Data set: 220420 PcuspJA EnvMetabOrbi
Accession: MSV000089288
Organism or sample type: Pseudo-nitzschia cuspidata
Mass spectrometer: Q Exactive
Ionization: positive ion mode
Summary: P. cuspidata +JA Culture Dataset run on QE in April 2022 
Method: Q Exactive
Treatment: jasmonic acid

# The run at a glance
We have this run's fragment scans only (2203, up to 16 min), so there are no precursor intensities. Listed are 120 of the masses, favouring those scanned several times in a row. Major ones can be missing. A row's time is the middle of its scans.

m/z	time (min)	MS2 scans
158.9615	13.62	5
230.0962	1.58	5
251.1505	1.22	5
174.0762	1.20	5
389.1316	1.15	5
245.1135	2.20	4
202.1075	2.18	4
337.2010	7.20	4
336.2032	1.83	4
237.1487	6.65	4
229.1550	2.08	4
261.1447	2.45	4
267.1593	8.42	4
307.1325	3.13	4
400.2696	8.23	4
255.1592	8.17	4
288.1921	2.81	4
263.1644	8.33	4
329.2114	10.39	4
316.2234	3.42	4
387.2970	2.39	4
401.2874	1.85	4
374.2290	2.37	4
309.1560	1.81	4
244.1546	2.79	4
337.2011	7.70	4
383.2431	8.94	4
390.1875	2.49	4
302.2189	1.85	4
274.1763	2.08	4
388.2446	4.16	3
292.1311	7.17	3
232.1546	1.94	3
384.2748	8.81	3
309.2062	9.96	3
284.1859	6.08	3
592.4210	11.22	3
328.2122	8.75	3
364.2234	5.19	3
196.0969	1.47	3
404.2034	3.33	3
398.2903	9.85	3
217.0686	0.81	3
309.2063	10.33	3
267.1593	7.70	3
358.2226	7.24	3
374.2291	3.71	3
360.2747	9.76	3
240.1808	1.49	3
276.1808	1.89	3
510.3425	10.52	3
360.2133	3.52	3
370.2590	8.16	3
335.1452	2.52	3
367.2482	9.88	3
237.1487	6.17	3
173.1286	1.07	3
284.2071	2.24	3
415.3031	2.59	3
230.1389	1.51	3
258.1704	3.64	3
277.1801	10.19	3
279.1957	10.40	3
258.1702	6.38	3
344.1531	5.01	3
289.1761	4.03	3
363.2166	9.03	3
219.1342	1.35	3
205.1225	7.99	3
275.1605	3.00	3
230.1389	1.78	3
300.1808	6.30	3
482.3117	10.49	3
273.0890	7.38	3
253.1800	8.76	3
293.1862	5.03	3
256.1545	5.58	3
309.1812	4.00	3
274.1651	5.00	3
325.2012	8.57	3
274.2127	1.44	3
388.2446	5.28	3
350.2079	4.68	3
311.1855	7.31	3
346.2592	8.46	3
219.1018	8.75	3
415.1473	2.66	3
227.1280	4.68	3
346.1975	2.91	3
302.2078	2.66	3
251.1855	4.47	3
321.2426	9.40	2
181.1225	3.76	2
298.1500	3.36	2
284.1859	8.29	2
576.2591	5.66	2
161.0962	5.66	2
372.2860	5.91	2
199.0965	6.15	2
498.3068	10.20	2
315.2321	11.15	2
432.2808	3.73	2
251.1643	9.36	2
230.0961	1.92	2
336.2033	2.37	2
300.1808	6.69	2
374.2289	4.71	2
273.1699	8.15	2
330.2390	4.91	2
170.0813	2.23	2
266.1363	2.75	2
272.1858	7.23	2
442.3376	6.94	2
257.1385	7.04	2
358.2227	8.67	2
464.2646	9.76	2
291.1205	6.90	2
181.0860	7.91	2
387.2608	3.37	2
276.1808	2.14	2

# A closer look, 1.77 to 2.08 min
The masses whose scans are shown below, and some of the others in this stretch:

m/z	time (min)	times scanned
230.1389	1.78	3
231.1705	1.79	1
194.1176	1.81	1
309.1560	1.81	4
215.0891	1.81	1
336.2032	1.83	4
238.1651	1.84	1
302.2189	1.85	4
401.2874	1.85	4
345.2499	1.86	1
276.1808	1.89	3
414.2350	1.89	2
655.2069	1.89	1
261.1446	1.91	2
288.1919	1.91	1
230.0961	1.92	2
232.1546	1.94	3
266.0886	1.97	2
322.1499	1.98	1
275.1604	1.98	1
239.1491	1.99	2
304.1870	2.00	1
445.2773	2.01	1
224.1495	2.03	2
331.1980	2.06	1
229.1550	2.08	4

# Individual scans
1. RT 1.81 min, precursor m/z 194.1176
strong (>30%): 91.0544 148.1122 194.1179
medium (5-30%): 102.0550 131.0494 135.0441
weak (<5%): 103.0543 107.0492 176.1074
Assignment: Likely formula C11H15NO2 ([M+H]+, ion C11H16NO2+). Estimated probability 0.93.
Assigned peaks: 91.0544 = C7H7+; 102.0550 = C4H8NO2+; 103.0543 = C8H7+; 107.0492 = C7H7O+; 131.0494 = C9H7O+; 135.0441 = C8H7O2+; 148.1122 = C10H14N+; 176.1074 = C11H14NO+; 194.1179 = precursor

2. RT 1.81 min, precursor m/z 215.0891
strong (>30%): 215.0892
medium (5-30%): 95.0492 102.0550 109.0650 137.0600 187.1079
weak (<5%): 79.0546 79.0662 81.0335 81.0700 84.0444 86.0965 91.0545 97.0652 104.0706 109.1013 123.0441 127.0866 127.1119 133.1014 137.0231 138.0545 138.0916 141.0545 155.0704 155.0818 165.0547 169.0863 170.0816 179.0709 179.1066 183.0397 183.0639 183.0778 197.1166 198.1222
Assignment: Tentative composition C8H16NaO5+. The call may need more than this one scan.

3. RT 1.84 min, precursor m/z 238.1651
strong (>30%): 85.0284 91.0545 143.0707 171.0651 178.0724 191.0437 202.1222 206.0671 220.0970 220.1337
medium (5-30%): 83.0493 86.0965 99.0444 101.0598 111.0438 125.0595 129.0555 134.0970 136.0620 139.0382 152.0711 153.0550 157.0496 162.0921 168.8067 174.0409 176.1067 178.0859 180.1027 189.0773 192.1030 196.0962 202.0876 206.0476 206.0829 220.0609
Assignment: Tentative composition C10H24NO5+. Another ion of the same compound would help confirm this.

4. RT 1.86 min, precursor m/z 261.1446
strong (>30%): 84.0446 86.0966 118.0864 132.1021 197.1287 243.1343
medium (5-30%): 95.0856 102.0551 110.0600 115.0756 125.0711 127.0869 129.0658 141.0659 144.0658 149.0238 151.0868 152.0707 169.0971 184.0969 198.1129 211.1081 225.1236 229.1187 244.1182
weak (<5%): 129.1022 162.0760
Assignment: Tentatively Glu-Leu, CC(C)CC(NC(=O)C(N)CCC(=O)O)C(=O)O or a related isomer (C11H20N2O5, [M+H]+). Estimated probability 0.52. Class: Carboxylic acids and derivatives.
Assigned peaks: 84.0446 = C4H6NO+; 86.0966 = C5H12N+; 95.0856 = C7H11+; 102.0551 = C4H8NO2+; 110.0600 = C6H8NO+; 115.0756 = C6H11O2+; 118.0864 = C5H12NO2+; 125.0711 = C6H9N2O+; 127.0869 = C6H11N2O+; 129.0658 = C5H9N2O2+; 129.1022 = C6H13N2O+; 132.1021 = C6H14NO2+; 141.0659 = C6H9N2O2+; 144.0658 = C6H10NO3+; 151.0868 = C8H11N2O+; 152.0707 = C8H10NO2+; 162.0760 = C6H12NO4+; 169.0971 = C8H13N2O2+; 184.0969 = C9H14NO3+; 197.1287 = C10H17N2O2+; 198.1129 = C10H16NO3+; 211.1081 = C10H15N2O3+; 225.1236 = C11H17N2O3+; 229.1187 = C10H17N2O4+; 243.1343 = C11H19N2O4+; 244.1182 = C11H18NO5+

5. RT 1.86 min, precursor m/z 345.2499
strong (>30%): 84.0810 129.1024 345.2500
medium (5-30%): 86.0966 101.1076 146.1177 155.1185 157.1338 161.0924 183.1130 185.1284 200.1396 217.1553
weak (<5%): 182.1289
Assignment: Likely formula C16H32N4O4 ([M+H]+, ion C16H33N4O4+). Estimated probability 0.92.
Assigned peaks: 84.0810 = C5H10N+; 86.0966 = C5H12N+; 101.1076 = C5H13N2+; 129.1024 = C6H13N2O+; 146.1177 = C7H16NO2+; 155.1185 = C8H15N2O+; 157.1338 = C8H17N2O+; 161.0924 = C6H13N2O3+; 182.1289 = C9H16N3O+; 183.1130 = C9H15N2O2+; 185.1284 = C9H17N2O2+; 200.1396 = C9H18N3O2+; 217.1553 = C10H21N2O3+; 345.2500 = precursor

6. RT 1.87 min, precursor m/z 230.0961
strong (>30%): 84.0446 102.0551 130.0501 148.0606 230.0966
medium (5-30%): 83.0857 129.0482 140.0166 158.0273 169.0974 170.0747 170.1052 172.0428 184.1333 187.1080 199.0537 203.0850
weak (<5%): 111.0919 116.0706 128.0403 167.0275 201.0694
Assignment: Losses from the precursor: HCN to 203.0850, CH5N to 199.0537. By mass alone: 169.0974 C8H13N2O2+, 116.0706 C5H10NO2+, 102.0551 C4H8NO2+, 84.0446 C4H6NO+, 83.0857 C6H11+.

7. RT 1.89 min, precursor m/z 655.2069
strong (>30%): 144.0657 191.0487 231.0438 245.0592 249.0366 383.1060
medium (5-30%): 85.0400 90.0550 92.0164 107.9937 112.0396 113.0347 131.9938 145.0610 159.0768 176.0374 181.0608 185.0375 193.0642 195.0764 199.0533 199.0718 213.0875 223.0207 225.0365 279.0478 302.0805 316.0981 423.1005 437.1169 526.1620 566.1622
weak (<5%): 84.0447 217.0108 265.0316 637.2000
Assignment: By mass alone: 159.0768 C6H11N2O3+, 145.0610 C5H9N2O3+, 144.0657 C6H10NO3+, 113.0347 C4H5N2O2+, 112.0396 C5H6NO2+, 90.0550 C3H8NO2+, 85.0400 C3H5N2O+. Candidate ion formulas, none certain: C31H35N4O10S+ 0.26.

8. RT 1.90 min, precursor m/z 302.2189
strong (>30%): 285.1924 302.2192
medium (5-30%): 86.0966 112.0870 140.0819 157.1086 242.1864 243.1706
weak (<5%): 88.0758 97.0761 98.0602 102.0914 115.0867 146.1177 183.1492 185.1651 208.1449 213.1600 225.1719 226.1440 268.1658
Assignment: Likely formula C13H27N5O3 ([M+H]+, ion C13H28N5O3+). Estimated probability 0.99. Class: Carboxylic acids and derivatives.
Assigned peaks: 86.0966 = C5H12N+; 88.0758 = C4H10NO+; 97.0761 = C5H9N2+; 98.0602 = C5H8NO+; 102.0914 = C5H12NO+; 112.0870 = C5H10N3+; 115.0867 = C5H11N2O+; 140.0819 = C6H10N3O+; 146.1177 = C7H16NO2+; 157.1086 = C6H13N4O+; 183.1492 = C10H19N2O+; 185.1651 = C10H21N2O+; 208.1449 = C11H18N3O+; 213.1600 = C11H21N2O2+; 225.1719 = C11H21N4O+; 242.1864 = C12H24N3O2+; 243.1706 = C12H23N2O3+; 285.1924 = C13H25N4O3+; 302.2192 = precursor

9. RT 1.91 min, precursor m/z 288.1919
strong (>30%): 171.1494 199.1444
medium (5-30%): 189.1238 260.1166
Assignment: Likely formula C13H25N3O4 ([M+H]+, ion C13H26N3O4+). Estimated probability 0.99.
Assigned peaks: 171.1494 = C9H19N2O+; 189.1238 = C8H17N2O3+; 199.1444 = C10H19N2O2+
Ranked candidates for C13H25N3O4 [M+H]+: Val-Val-Ala, CC(NC(=O)C(NC(=O)C(N)C(C)C)C(C)C)C(=O)O 0.19; none of these 0.81

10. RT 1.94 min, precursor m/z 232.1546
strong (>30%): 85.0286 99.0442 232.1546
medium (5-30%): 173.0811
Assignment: Lipid: CAR 4:0 (C11H21NO4, [M+H]+). The spectrum gives chain length, not branching or attachment site.
Assigned peaks: 85.0286 = C4H5O2+; 99.0442 = C5H7O2+; 173.0811 = C8H13O4+; 232.1546 = precursor

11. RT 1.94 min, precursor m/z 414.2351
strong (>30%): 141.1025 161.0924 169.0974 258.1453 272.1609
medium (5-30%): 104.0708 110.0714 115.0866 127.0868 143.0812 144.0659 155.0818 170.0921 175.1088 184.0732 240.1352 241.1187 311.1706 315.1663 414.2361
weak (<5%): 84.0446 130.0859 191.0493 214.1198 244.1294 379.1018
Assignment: Tentative composition C18H32N5O6+. Estimated probability 0.65.
Assigned peaks: 84.0446 = C4H6NO+; 104.0708 = C4H10NO2+; 110.0714 = C5H8N3+; 115.0866 = C5H11N2O+; 127.0868 = C6H11N2O+; 130.0859 = C6H12NO2+; 141.1025 = C7H13N2O+; 143.0812 = C6H11N2O2+; 144.0659 = C6H10NO3+; 155.0818 = C7H11N2O2+; 161.0924 = C6H13N2O3+; 169.0974 = C8H13N2O2+; 170.0921 = C7H12N3O2+; 175.1088 = C7H15N2O3+; 240.1352 = C11H18N3O3+; 241.1187 = C11H17N2O4+; 244.1294 = C10H18N3O4+; 258.1453 = C11H20N3O4+; 272.1609 = C12H22N3O4+; 315.1663 = C13H23N4O5+; 414.2361 = precursor

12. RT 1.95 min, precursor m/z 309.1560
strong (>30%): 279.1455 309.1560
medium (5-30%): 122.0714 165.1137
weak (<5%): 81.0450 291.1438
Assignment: Tentative composition C14H21N4O4+. Estimated probability 0.85.
Assigned peaks: 81.0450 = C4H5N2+; 122.0714 = C6H8N3+; 165.1137 = C8H13N4+; 279.1455 = C13H19N4O3+; 309.1560 = precursor

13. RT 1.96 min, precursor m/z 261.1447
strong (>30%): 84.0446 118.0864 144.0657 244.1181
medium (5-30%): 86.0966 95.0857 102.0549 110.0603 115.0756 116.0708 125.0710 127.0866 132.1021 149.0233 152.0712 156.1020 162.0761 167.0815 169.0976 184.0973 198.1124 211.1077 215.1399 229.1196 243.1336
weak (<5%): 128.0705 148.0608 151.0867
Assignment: Likely formula C11H20N2O5 ([M+H]+, ion C11H21N2O5+). Estimated probability 0.96. Class: Carboxylic acids and derivatives.
Assigned peaks: 84.0446 = C4H6NO+; 86.0966 = C5H12N+; 95.0857 = C7H11+; 102.0549 = C4H8NO2+; 110.0603 = C6H8NO+; 115.0756 = C6H11O2+; 116.0708 = C5H10NO2+; 118.0864 = C5H12NO2+; 125.0710 = C6H9N2O+; 127.0866 = C6H11N2O+; 128.0705 = C6H10NO2+; 132.1021 = C6H14NO2+; 144.0657 = C6H10NO3+; 148.0608 = C5H10NO4+; 151.0867 = C8H11N2O+; 152.0712 = C8H10NO2+; 156.1020 = C8H14NO2+; 162.0761 = C6H12NO4+; 167.0815 = C8H11N2O2+; 169.0976 = C8H13N2O2+; 184.0973 = C9H14NO3+; 198.1124 = C10H16NO3+; 211.1077 = C10H15N2O3+; 215.1399 = C10H19N2O3+; 243.1336 = C11H19N2O4+; 244.1181 = C11H18NO5+

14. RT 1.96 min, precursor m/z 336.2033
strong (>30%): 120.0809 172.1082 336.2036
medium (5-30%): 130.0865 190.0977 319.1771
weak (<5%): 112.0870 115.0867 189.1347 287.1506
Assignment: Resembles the [M+H]+ spectrum of 2-(2-amino-3-phenylpropanamido)-5-carbamimidamidopentanoic acid (N=C(N)NCCCC(NC(=O)C(N)Cc1ccccc1)C(=O)O, m/z 322.1874); the precursor differs by +CH2. (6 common, 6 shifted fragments) That gives C16H25N5O3 ([M+H]+). The link is tentative.
Assigned peaks: 112.0870 = C5H10N3+; 115.0867 = C5H11N2O+; 120.0809 = C8H10N+; 130.0865 = C6H12NO2+; 172.1082 = C7H14N3O2+; 189.1347 = C7H17N4O2+; 190.0977 = C10H12N3O+; 287.1506 = C15H19N4O2+; 319.1771 = C16H23N4O3+; 336.2036 = precursor

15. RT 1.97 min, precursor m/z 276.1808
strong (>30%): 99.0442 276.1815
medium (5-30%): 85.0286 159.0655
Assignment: Composition C13H26NO5+; not identified further. Estimated probability 0.98.
Assigned peaks: 85.0286 = C4H5O2+; 99.0442 = C5H7O2+; 159.0655 = C7H11O4+; 276.1815 = precursor

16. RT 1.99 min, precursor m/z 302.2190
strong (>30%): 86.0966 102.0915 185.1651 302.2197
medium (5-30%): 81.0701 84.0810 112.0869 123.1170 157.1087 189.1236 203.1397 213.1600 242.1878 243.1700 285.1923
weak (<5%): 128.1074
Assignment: Likely formula C13H27N5O3 ([M+H]+, ion C13H28N5O3+). Estimated probability 0.80. Class: Carboxylic acids and derivatives. A better scan would help confirm this.
Assigned peaks: 81.0701 = C6H9+; 84.0810 = C5H10N+; 86.0966 = C5H12N+; 102.0915 = C5H12NO+; 112.0869 = C5H10N3+; 123.1170 = C9H15+; 128.1074 = C7H14NO+; 157.1087 = C6H13N4O+; 185.1651 = C10H21N2O+; 189.1236 = C8H17N2O3+; 203.1397 = C9H19N2O3+; 213.1600 = C11H21N2O2+; 243.1700 = C12H23N2O3+; 285.1923 = C13H25N4O3+; 302.2197 = precursor

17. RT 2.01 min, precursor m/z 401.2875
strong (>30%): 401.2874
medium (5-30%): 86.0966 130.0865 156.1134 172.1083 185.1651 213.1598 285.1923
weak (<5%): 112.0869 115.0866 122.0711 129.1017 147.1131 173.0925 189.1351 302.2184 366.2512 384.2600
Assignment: Likely formula C18H36N6O4 ([M+H]+, ion C18H37N6O4+). Estimated probability 0.94. Class: Polypeptides.
Assigned peaks: 86.0966 = C5H12N+; 112.0869 = C5H10N3+; 115.0866 = C5H11N2O+; 122.0711 = C6H8N3+; 129.1017 = C6H13N2O+; 130.0865 = C6H12NO2+; 147.1131 = C6H15N2O2+; 156.1134 = C7H14N3O+; 172.1083 = C7H14N3O2+; 173.0925 = C7H13N2O3+; 185.1651 = C10H21N2O+; 189.1351 = C7H17N4O2+; 213.1598 = C11H21N2O2+; 285.1923 = C13H25N4O3+; 302.2184 = C13H28N5O3+; 366.2512 = C18H32N5O3+; 384.2600 = C18H34N5O4+; 401.2874 = precursor

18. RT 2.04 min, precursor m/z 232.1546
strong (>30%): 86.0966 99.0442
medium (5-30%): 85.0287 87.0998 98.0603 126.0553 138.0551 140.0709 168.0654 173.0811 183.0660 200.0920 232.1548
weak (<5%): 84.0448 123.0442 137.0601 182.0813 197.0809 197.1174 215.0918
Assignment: Composition C11H22NO4+; not identified further. A better scan would help confirm this. Estimated probability 0.97.
Assigned peaks: 84.0448 = C4H6NO+; 85.0287 = C4H5O2+; 86.0966 = C5H12N+; 98.0603 = C5H8NO+; 99.0442 = C5H7O2+; 123.0442 = C7H7O2+; 126.0553 = C6H8NO2+; 137.0601 = C8H9O2+; 173.0811 = C8H13O4+; 197.1174 = C11H17O3+; 232.1548 = precursor

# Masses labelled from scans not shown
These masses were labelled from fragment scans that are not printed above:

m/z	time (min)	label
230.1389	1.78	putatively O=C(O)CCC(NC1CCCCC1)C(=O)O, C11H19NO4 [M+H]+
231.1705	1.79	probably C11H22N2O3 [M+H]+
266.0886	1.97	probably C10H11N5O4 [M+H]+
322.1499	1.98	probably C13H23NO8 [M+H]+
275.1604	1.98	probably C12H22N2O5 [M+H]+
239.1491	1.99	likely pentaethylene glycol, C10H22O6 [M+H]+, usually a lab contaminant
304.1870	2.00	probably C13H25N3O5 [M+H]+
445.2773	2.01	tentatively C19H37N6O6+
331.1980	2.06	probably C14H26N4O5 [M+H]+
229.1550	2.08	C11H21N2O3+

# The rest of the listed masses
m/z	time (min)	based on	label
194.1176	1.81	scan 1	probably C11H15NO2 [M+H]+
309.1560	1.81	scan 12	tentatively C14H21N4O4+
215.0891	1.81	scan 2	tentatively C8H16NaO5+
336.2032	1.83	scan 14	probably C16H25N5O3 [M+H]+
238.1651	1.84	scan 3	tentatively C10H24NO5+
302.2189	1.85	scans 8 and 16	probably C13H27N5O3 [M+H]+
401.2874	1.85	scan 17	probably C18H36N6O4 [M+H]+
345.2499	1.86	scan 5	probably C16H32N4O4 [M+H]+
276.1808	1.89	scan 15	C13H26NO5+
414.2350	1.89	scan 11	tentatively C18H32N5O6+
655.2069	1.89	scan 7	unknown
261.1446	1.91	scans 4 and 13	tentatively Glu-Leu or an isomer, C11H20N2O5 [M+H]+
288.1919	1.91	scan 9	probably C13H25N3O4 [M+H]+
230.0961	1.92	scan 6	unknown
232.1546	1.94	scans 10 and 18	CAR 4:0, C11H21NO4 [M+H]+
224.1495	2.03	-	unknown